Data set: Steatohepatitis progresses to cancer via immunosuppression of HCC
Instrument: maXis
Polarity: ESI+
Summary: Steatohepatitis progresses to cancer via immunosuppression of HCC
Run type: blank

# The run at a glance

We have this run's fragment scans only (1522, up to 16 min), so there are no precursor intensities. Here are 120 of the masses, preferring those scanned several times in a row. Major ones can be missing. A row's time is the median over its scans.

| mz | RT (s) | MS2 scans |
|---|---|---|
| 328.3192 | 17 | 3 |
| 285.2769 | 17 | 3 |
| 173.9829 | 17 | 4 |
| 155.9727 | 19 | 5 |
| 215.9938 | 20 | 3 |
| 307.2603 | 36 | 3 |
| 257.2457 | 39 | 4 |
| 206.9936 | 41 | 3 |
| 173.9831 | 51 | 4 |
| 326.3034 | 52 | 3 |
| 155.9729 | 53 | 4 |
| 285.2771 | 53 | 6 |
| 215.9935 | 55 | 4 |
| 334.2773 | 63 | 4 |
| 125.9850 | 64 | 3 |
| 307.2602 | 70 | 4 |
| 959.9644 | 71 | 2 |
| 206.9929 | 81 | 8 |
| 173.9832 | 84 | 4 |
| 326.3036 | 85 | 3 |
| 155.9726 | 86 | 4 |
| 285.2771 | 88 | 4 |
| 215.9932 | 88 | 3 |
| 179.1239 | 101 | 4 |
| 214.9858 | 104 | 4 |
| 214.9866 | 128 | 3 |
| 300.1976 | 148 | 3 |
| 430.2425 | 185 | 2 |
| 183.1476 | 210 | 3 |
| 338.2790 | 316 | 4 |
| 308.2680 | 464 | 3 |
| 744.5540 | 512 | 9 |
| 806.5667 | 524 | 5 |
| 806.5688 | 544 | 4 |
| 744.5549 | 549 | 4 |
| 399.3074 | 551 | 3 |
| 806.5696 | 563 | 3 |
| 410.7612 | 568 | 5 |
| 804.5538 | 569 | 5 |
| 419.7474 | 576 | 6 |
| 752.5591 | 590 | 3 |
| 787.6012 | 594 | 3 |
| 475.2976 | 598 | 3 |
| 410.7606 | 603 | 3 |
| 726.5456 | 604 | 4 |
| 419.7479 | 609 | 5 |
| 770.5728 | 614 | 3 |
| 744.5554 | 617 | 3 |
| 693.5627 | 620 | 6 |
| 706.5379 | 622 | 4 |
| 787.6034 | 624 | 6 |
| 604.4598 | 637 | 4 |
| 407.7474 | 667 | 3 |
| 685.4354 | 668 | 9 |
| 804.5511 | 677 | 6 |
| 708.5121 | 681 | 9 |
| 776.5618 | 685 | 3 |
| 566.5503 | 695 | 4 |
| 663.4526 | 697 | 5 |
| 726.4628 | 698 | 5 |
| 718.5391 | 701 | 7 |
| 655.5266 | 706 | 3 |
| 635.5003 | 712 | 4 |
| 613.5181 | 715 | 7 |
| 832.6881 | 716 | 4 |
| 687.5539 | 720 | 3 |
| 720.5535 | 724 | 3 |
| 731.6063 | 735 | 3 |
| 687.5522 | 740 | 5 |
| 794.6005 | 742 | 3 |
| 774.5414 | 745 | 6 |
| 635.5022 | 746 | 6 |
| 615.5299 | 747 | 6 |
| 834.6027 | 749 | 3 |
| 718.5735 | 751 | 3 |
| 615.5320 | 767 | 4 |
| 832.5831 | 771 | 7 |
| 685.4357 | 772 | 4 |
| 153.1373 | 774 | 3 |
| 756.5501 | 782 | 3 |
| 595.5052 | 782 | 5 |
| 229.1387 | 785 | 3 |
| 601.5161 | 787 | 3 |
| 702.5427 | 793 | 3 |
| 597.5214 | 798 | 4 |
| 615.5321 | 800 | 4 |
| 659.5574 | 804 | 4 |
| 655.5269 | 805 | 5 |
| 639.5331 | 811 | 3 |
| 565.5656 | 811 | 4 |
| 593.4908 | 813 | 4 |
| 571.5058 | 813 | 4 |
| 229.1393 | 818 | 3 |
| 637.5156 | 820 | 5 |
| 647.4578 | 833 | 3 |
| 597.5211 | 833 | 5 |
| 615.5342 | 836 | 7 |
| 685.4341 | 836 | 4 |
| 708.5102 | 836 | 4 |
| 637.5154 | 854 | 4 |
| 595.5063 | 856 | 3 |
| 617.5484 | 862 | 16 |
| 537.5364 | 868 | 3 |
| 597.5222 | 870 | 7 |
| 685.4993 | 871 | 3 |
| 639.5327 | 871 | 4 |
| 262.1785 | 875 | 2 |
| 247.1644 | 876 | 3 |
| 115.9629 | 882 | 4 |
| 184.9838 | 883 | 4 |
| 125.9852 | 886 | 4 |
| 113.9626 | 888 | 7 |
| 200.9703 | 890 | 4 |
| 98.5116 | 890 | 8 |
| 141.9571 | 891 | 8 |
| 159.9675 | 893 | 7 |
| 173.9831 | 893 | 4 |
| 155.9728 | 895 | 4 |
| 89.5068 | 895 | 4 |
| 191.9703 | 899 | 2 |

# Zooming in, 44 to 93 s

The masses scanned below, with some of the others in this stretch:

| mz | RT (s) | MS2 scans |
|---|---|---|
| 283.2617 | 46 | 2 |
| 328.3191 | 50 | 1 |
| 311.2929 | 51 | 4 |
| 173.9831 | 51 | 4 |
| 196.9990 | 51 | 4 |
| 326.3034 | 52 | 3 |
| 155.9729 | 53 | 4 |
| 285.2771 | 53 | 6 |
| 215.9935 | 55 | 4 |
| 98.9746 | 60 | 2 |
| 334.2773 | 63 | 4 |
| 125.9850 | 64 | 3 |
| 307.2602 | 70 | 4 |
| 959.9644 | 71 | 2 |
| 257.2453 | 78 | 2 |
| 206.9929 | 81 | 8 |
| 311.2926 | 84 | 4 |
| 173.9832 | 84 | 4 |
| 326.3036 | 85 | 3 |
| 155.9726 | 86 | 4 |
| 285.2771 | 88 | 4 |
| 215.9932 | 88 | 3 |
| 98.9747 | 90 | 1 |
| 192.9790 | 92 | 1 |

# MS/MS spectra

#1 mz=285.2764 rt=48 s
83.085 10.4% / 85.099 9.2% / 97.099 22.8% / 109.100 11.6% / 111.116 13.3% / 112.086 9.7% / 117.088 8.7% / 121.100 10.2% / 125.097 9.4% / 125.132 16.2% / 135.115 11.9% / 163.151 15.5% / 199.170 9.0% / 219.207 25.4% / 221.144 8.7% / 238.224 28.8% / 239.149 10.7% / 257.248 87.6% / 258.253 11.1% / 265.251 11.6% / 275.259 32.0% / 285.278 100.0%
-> The ion is C18H37O2+. A better scan would help confirm this.

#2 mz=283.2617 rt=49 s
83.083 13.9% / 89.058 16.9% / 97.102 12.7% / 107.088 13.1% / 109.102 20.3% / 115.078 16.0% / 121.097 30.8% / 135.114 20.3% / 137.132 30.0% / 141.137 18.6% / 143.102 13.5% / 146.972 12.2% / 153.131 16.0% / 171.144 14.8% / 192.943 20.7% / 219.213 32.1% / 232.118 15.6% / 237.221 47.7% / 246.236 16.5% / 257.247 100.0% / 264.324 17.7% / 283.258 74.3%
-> Precursor loses C2H6O to 237.221. Small ions: 109.102 C8H13+, 97.102 C7H13+, 89.058 C4H9O2+. No formula scored well. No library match.

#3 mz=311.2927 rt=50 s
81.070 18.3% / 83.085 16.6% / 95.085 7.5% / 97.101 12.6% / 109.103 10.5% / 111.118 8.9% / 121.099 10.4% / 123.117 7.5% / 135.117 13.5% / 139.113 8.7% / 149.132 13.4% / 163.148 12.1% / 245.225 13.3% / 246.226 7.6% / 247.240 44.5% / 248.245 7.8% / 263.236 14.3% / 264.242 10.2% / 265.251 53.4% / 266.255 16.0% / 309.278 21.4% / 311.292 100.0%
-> The ion is C20H39O2+. Class: Fatty Acyls. May be an in-source fragment.
Peak assignments:
81.070: C6H9+
83.085: C6H11+
95.085: C7H11+
97.101: C7H13+
109.103: C8H13+
111.118: C8H15+
121.099: C9H13+
123.117: C9H15+
135.117: C10H15+
139.113: C9H15O+
149.132: C11H17+
163.148: C12H19+
245.225: C18H29+
247.240: C18H31+
263.236: C18H31O+
265.251: C18H33O+ (C2H6O lost)
311.292: precursor

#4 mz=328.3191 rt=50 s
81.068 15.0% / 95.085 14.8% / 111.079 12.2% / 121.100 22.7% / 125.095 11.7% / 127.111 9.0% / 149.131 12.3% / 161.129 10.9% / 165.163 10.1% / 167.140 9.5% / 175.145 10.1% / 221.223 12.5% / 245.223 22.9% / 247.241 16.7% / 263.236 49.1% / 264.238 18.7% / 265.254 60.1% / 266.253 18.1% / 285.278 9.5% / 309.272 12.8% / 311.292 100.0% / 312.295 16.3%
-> Likely formula C20H38O2 ([M+NH4]+, ion C20H42NO2+).
Peak assignments:
95.085: C7H11+
111.079: C7H11O+
121.100: C9H13+
125.095: C8H13O+
127.111: C8H15O+
149.131: C11H17+
165.163: C12H21+
247.241: C18H31+
265.254: C18H33O+
285.278: C18H37O2+ (C2H5N lost)
311.292: C20H39O2+ (NH3 lost)

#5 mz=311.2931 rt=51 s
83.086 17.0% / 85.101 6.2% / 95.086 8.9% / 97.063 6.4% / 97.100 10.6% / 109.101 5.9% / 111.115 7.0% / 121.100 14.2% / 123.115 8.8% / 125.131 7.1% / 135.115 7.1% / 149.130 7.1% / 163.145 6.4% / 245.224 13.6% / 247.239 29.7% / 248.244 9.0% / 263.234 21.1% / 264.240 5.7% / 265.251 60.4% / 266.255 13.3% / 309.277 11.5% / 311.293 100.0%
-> The ion is C20H39O2+. Class: Fatty Acyls. May be an in-source fragment.
Peak assignments:
83.086: C6H11+
85.101: C6H13+
95.086: C7H11+
97.063: C6H9O+
97.100: C7H13+
109.101: C8H13+
111.115: C8H15+
121.100: C9H13+
123.115: C9H15+
125.131: C9H17+
245.224: C18H29+
247.239: C18H31+
263.234: C18H31O+
265.251: C18H33O+ (C2H6O lost)
311.293: precursor

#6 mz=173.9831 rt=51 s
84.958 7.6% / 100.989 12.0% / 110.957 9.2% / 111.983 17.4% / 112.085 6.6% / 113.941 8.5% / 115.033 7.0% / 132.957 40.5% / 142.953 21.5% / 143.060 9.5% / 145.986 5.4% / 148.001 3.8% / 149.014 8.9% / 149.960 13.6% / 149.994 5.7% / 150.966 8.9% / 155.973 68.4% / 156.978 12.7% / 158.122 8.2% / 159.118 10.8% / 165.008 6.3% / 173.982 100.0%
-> Likely inorganic or metal-containing ion. A better scan would help confirm this.

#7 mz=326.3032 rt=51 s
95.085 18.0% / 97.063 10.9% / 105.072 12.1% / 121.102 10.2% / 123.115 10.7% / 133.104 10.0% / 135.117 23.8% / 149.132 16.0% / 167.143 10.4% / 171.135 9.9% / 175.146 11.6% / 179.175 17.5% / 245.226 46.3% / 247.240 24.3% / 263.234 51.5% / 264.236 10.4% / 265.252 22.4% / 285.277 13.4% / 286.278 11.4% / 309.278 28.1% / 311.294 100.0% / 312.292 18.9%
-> The ion is C20H40NO2+.
Peak assignments:
95.085: C7H11+
121.102: C9H13+
123.115: C9H15+
135.117: C10H15+
149.132: C11H17+
167.143: C11H19O+
245.226: C18H29+
247.240: C18H31+
263.234: C18H31O+
265.252: C18H33O+ (C2H7NO lost)
285.277: C18H37O2+ (C2H3N lost)
309.278: C20H37O2+ (NH3 lost)
312.292: C19H38NO2+ (CH2 lost)

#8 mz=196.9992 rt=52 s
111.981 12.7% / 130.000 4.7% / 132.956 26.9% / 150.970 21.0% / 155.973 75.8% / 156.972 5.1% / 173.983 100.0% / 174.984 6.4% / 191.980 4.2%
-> Likely inorganic or metal-containing ion.

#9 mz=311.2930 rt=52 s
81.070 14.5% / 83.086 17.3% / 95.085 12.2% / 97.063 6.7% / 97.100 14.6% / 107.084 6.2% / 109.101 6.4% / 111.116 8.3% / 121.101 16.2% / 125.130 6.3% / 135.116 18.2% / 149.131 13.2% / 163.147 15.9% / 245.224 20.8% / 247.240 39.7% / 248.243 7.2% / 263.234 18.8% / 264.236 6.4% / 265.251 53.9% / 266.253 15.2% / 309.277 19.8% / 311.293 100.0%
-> The ion is C20H39O2+. May be an in-source fragment.
Peak assignments:
81.070: C6H9+
83.086: C6H11+
95.085: C7H11+
97.063: C6H9O+
97.100: C7H13+
107.084: C8H11+
109.101: C8H13+
111.116: C8H15+
121.101: C9H13+
135.116: C10H15+
149.131: C11H17+
163.147: C12H19+
245.224: C18H29+
247.240: C18H31+
263.234: C18H31O+
265.251: C18H33O+ (C2H6O lost)
311.293: precursor

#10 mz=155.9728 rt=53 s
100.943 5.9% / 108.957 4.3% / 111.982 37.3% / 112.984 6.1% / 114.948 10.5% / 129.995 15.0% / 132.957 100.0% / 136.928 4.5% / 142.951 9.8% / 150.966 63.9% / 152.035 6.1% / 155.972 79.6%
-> Likely inorganic or metal-containing ion.

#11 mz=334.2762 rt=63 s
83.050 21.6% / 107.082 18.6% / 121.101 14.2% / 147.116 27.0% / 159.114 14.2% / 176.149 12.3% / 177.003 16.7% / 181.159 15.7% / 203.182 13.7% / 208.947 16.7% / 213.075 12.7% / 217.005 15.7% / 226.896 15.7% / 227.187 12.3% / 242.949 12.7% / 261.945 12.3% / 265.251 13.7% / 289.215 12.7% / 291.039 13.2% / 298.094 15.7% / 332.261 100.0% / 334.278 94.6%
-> Tentative formulas, best first: C21H36NO2+ 0.36. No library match.

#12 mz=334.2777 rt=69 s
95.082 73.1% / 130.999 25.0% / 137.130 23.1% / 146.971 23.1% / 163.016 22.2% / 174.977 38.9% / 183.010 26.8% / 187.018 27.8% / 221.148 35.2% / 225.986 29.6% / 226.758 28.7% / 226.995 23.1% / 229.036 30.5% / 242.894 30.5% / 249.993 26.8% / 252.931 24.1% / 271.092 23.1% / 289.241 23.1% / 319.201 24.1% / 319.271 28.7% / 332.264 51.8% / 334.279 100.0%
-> Ion formula probably C21H36NO2+. This spectrum alone may not be enough to confirm it.

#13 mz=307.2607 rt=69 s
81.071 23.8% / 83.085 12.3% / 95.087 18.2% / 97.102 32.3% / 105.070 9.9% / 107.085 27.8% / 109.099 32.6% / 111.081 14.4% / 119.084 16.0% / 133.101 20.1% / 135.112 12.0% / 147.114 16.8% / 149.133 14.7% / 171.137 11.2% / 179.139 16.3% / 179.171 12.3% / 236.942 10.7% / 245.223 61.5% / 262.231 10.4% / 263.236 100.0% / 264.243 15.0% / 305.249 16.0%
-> Ion formula probably C20H35O2+.
Peak assignments:
81.071: C6H9+
83.085: C6H11+
97.102: C7H13+
105.070: C8H9+
107.085: C8H11+
111.081: C7H11O+
133.101: C10H13+
149.133: C11H17+
171.137: C10H19O2+
263.236: C18H31O+ (C2H4O lost)

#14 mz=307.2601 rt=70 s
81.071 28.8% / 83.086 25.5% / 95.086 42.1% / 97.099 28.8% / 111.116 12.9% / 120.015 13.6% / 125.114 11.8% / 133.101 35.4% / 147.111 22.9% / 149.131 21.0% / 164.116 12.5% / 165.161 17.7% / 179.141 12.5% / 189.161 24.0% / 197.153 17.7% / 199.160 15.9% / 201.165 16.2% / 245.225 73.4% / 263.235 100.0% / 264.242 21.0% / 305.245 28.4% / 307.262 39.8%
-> The ion is C20H35O2+. A better scan would help confirm this.
Peak assignments:
81.071: C6H9+
83.086: C6H11+
95.086: C7H11+
111.116: C8H15+
133.101: C10H13+
149.131: C11H17+
179.141: C12H19O+
197.153: C12H21O2+
245.225: C18H29+ (C2H6O2 lost)
263.235: C18H31O+ (C2H4O lost)
307.262: precursor

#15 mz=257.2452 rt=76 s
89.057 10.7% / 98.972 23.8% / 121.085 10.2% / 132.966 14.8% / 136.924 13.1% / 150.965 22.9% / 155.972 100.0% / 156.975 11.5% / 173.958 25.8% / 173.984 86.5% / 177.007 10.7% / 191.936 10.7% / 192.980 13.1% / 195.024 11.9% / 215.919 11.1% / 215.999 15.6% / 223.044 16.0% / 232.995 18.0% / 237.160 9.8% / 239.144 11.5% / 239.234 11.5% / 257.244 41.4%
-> Precursor loses H2O to 239.234. No formula scored well. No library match.

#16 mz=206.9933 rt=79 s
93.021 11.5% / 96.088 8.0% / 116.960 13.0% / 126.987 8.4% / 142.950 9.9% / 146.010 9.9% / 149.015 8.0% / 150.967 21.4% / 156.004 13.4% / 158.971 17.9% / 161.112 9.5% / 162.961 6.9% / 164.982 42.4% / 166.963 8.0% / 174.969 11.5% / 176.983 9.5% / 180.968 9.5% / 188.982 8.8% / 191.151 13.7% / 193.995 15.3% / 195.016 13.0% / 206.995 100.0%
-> Precursor loses H2O to 188.982, CH2O to 176.983, C2H2O to 164.982. No formula scored well. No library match.

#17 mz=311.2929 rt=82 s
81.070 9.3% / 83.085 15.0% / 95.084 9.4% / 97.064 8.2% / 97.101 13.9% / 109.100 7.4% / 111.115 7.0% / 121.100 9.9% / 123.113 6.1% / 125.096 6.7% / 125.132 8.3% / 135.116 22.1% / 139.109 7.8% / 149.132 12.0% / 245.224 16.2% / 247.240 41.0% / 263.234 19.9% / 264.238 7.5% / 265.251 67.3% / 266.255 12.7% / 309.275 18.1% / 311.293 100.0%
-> C20H38O2, [M+H]+: FA 18:1 ethyl ester or an isomer (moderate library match). Double-bond position and branching are not determined.
Peak assignments:
81.070: C6H9+
83.085: C6H11+
95.084: C7H11+
97.064: C6H9O+
97.101: C7H13+
109.100: C8H13+
111.115: C8H15+
121.100: C9H13+
125.096: C8H13O+
125.132: C9H17+
135.116: C10H15+
149.132: C11H17+
247.240: C18H31+
265.251: C18H33O+ (C2H6O lost)
311.293: precursor

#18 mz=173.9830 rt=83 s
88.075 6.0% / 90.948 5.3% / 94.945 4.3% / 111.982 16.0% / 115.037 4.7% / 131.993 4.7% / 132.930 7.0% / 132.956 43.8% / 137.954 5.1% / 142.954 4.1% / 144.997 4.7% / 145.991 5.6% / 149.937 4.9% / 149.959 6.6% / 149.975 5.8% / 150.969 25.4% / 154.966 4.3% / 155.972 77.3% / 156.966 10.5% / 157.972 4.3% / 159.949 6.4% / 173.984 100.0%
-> Likely inorganic or metal-containing ion.

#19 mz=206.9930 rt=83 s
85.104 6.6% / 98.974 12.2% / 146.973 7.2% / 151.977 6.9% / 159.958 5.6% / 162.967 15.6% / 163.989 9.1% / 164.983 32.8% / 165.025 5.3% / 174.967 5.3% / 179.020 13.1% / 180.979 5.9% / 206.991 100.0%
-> Precursor loses CH4O to 174.967, C2H2O to 164.983, C2H4O2 to 146.973. No formula scored well. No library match.

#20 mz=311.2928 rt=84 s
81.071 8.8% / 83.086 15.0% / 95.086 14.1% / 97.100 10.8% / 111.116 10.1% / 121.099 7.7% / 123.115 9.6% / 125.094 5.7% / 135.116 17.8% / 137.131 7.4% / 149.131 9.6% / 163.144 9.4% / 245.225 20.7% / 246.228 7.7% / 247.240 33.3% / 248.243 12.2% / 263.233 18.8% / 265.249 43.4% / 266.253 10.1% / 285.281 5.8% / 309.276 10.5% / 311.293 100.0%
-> The ion is C20H39O2+. May be an in-source fragment.
Peak assignments:
81.071: C6H9+
83.086: C6H11+
95.086: C7H11+
97.100: C7H13+
111.116: C8H15+
121.099: C9H13+
123.115: C9H15+
125.094: C8H13O+
135.116: C10H15+
137.131: C10H17+
149.131: C11H17+
245.225: C18H29+
247.240: C18H31+
265.249: C18H33O+ (C2H6O lost)
285.281: C18H37O2+ (C2H2 lost)
311.293: precursor

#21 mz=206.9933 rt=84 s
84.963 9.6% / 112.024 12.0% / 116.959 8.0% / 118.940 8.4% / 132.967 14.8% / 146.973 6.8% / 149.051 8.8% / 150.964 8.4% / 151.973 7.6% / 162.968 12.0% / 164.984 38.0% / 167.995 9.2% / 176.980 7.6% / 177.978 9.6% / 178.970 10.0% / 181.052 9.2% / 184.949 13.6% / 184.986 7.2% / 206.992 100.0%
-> Precursor loses C2H2O to 164.984, C2H4O2 to 146.973. No formula scored well. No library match.

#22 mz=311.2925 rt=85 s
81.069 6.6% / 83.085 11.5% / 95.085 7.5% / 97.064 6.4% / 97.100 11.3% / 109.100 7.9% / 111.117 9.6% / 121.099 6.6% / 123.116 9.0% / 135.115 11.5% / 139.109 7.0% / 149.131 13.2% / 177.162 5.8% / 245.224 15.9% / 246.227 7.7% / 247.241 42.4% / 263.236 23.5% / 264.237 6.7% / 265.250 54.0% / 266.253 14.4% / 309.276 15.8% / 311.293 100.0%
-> The ion is C20H39O2+. May be an in-source fragment.
Peak assignments:
81.069: C6H9+
83.085: C6H11+
95.085: C7H11+
97.064: C6H9O+
97.100: C7H13+
109.100: C8H13+
111.117: C8H15+
121.099: C9H13+
123.116: C9H15+
135.115: C10H15+
149.131: C11H17+
245.224: C18H29+
247.241: C18H31+
263.236: C18H31O+
265.250: C18H33O+ (C2H6O lost)
311.293: precursor

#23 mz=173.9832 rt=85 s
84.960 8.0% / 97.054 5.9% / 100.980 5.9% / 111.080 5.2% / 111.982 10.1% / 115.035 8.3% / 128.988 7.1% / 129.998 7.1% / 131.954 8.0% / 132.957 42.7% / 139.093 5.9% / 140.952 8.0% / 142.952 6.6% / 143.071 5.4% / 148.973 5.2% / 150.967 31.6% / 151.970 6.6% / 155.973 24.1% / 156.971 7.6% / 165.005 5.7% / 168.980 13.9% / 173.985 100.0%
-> Likely inorganic or metal-containing ion. A better scan would help confirm this.

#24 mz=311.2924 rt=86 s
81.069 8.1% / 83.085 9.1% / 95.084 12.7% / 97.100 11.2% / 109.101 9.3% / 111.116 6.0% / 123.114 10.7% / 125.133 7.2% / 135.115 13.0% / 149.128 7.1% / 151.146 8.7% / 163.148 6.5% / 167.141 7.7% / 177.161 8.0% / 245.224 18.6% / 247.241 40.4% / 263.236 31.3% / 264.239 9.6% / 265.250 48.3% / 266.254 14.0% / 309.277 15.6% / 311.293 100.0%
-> The ion is C20H39O2+. May be an in-source fragment.
Peak assignments:
81.069: C6H9+
83.085: C6H11+
95.084: C7H11+
97.100: C7H13+
109.101: C8H13+
111.116: C8H15+
125.133: C9H17+
135.115: C10H15+
151.146: C11H19+
163.148: C12H19+
245.224: C18H29+
247.241: C18H31+
263.236: C18H31O+
265.250: C18H33O+ (C2H6O lost)
311.293: precursor

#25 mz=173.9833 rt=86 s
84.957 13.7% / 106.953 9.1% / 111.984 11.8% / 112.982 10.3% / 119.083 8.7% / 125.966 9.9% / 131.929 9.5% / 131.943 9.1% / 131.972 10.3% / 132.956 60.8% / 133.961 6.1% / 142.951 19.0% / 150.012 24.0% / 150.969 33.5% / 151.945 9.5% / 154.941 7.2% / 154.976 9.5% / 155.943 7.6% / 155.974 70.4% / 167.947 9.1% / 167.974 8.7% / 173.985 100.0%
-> Likely inorganic or metal-containing ion.

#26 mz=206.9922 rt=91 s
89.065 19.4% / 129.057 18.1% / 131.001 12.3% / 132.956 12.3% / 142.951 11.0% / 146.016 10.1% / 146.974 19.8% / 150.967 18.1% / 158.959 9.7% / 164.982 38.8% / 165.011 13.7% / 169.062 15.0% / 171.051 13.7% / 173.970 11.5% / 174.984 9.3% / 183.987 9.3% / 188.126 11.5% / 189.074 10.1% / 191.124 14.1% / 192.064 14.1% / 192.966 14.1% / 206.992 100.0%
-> Precursor loses C2H2O to 164.982. No formula scored well. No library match.

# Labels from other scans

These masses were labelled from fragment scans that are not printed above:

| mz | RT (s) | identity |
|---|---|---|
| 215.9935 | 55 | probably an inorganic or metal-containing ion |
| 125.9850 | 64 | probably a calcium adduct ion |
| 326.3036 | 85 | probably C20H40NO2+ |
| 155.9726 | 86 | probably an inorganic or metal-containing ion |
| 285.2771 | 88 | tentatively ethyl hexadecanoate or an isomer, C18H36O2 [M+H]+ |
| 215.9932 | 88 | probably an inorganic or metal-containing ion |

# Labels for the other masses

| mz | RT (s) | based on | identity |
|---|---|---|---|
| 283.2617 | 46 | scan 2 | unassigned |
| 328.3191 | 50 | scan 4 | probably C20H38O2 [M+NH4]+ |
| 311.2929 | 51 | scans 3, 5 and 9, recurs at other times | C20H39O2+ (perhaps background, or a peak's tail) |
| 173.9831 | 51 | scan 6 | probably an inorganic or metal-containing ion |
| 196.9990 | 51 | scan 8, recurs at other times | probably an inorganic or metal-containing ion (perhaps background, or a peak's tail) |
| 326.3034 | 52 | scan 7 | C20H40NO2+ |
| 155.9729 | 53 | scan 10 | probably an inorganic or metal-containing ion |
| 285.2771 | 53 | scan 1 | probably C18H37O2+ |
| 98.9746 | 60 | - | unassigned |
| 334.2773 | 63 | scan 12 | tentatively C21H36NO2+ |
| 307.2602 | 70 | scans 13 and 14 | tentatively C20H35O2+ |
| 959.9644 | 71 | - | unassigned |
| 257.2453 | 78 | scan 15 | unassigned |
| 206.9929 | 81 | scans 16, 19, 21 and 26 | unassigned |
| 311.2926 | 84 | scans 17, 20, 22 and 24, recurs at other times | tentatively FA 18:1 ethyl ester or an isomer, C20H38O2 [M+H]+ (perhaps background, or a peak's tail) |
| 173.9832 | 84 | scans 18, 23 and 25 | probably an inorganic or metal-containing ion |
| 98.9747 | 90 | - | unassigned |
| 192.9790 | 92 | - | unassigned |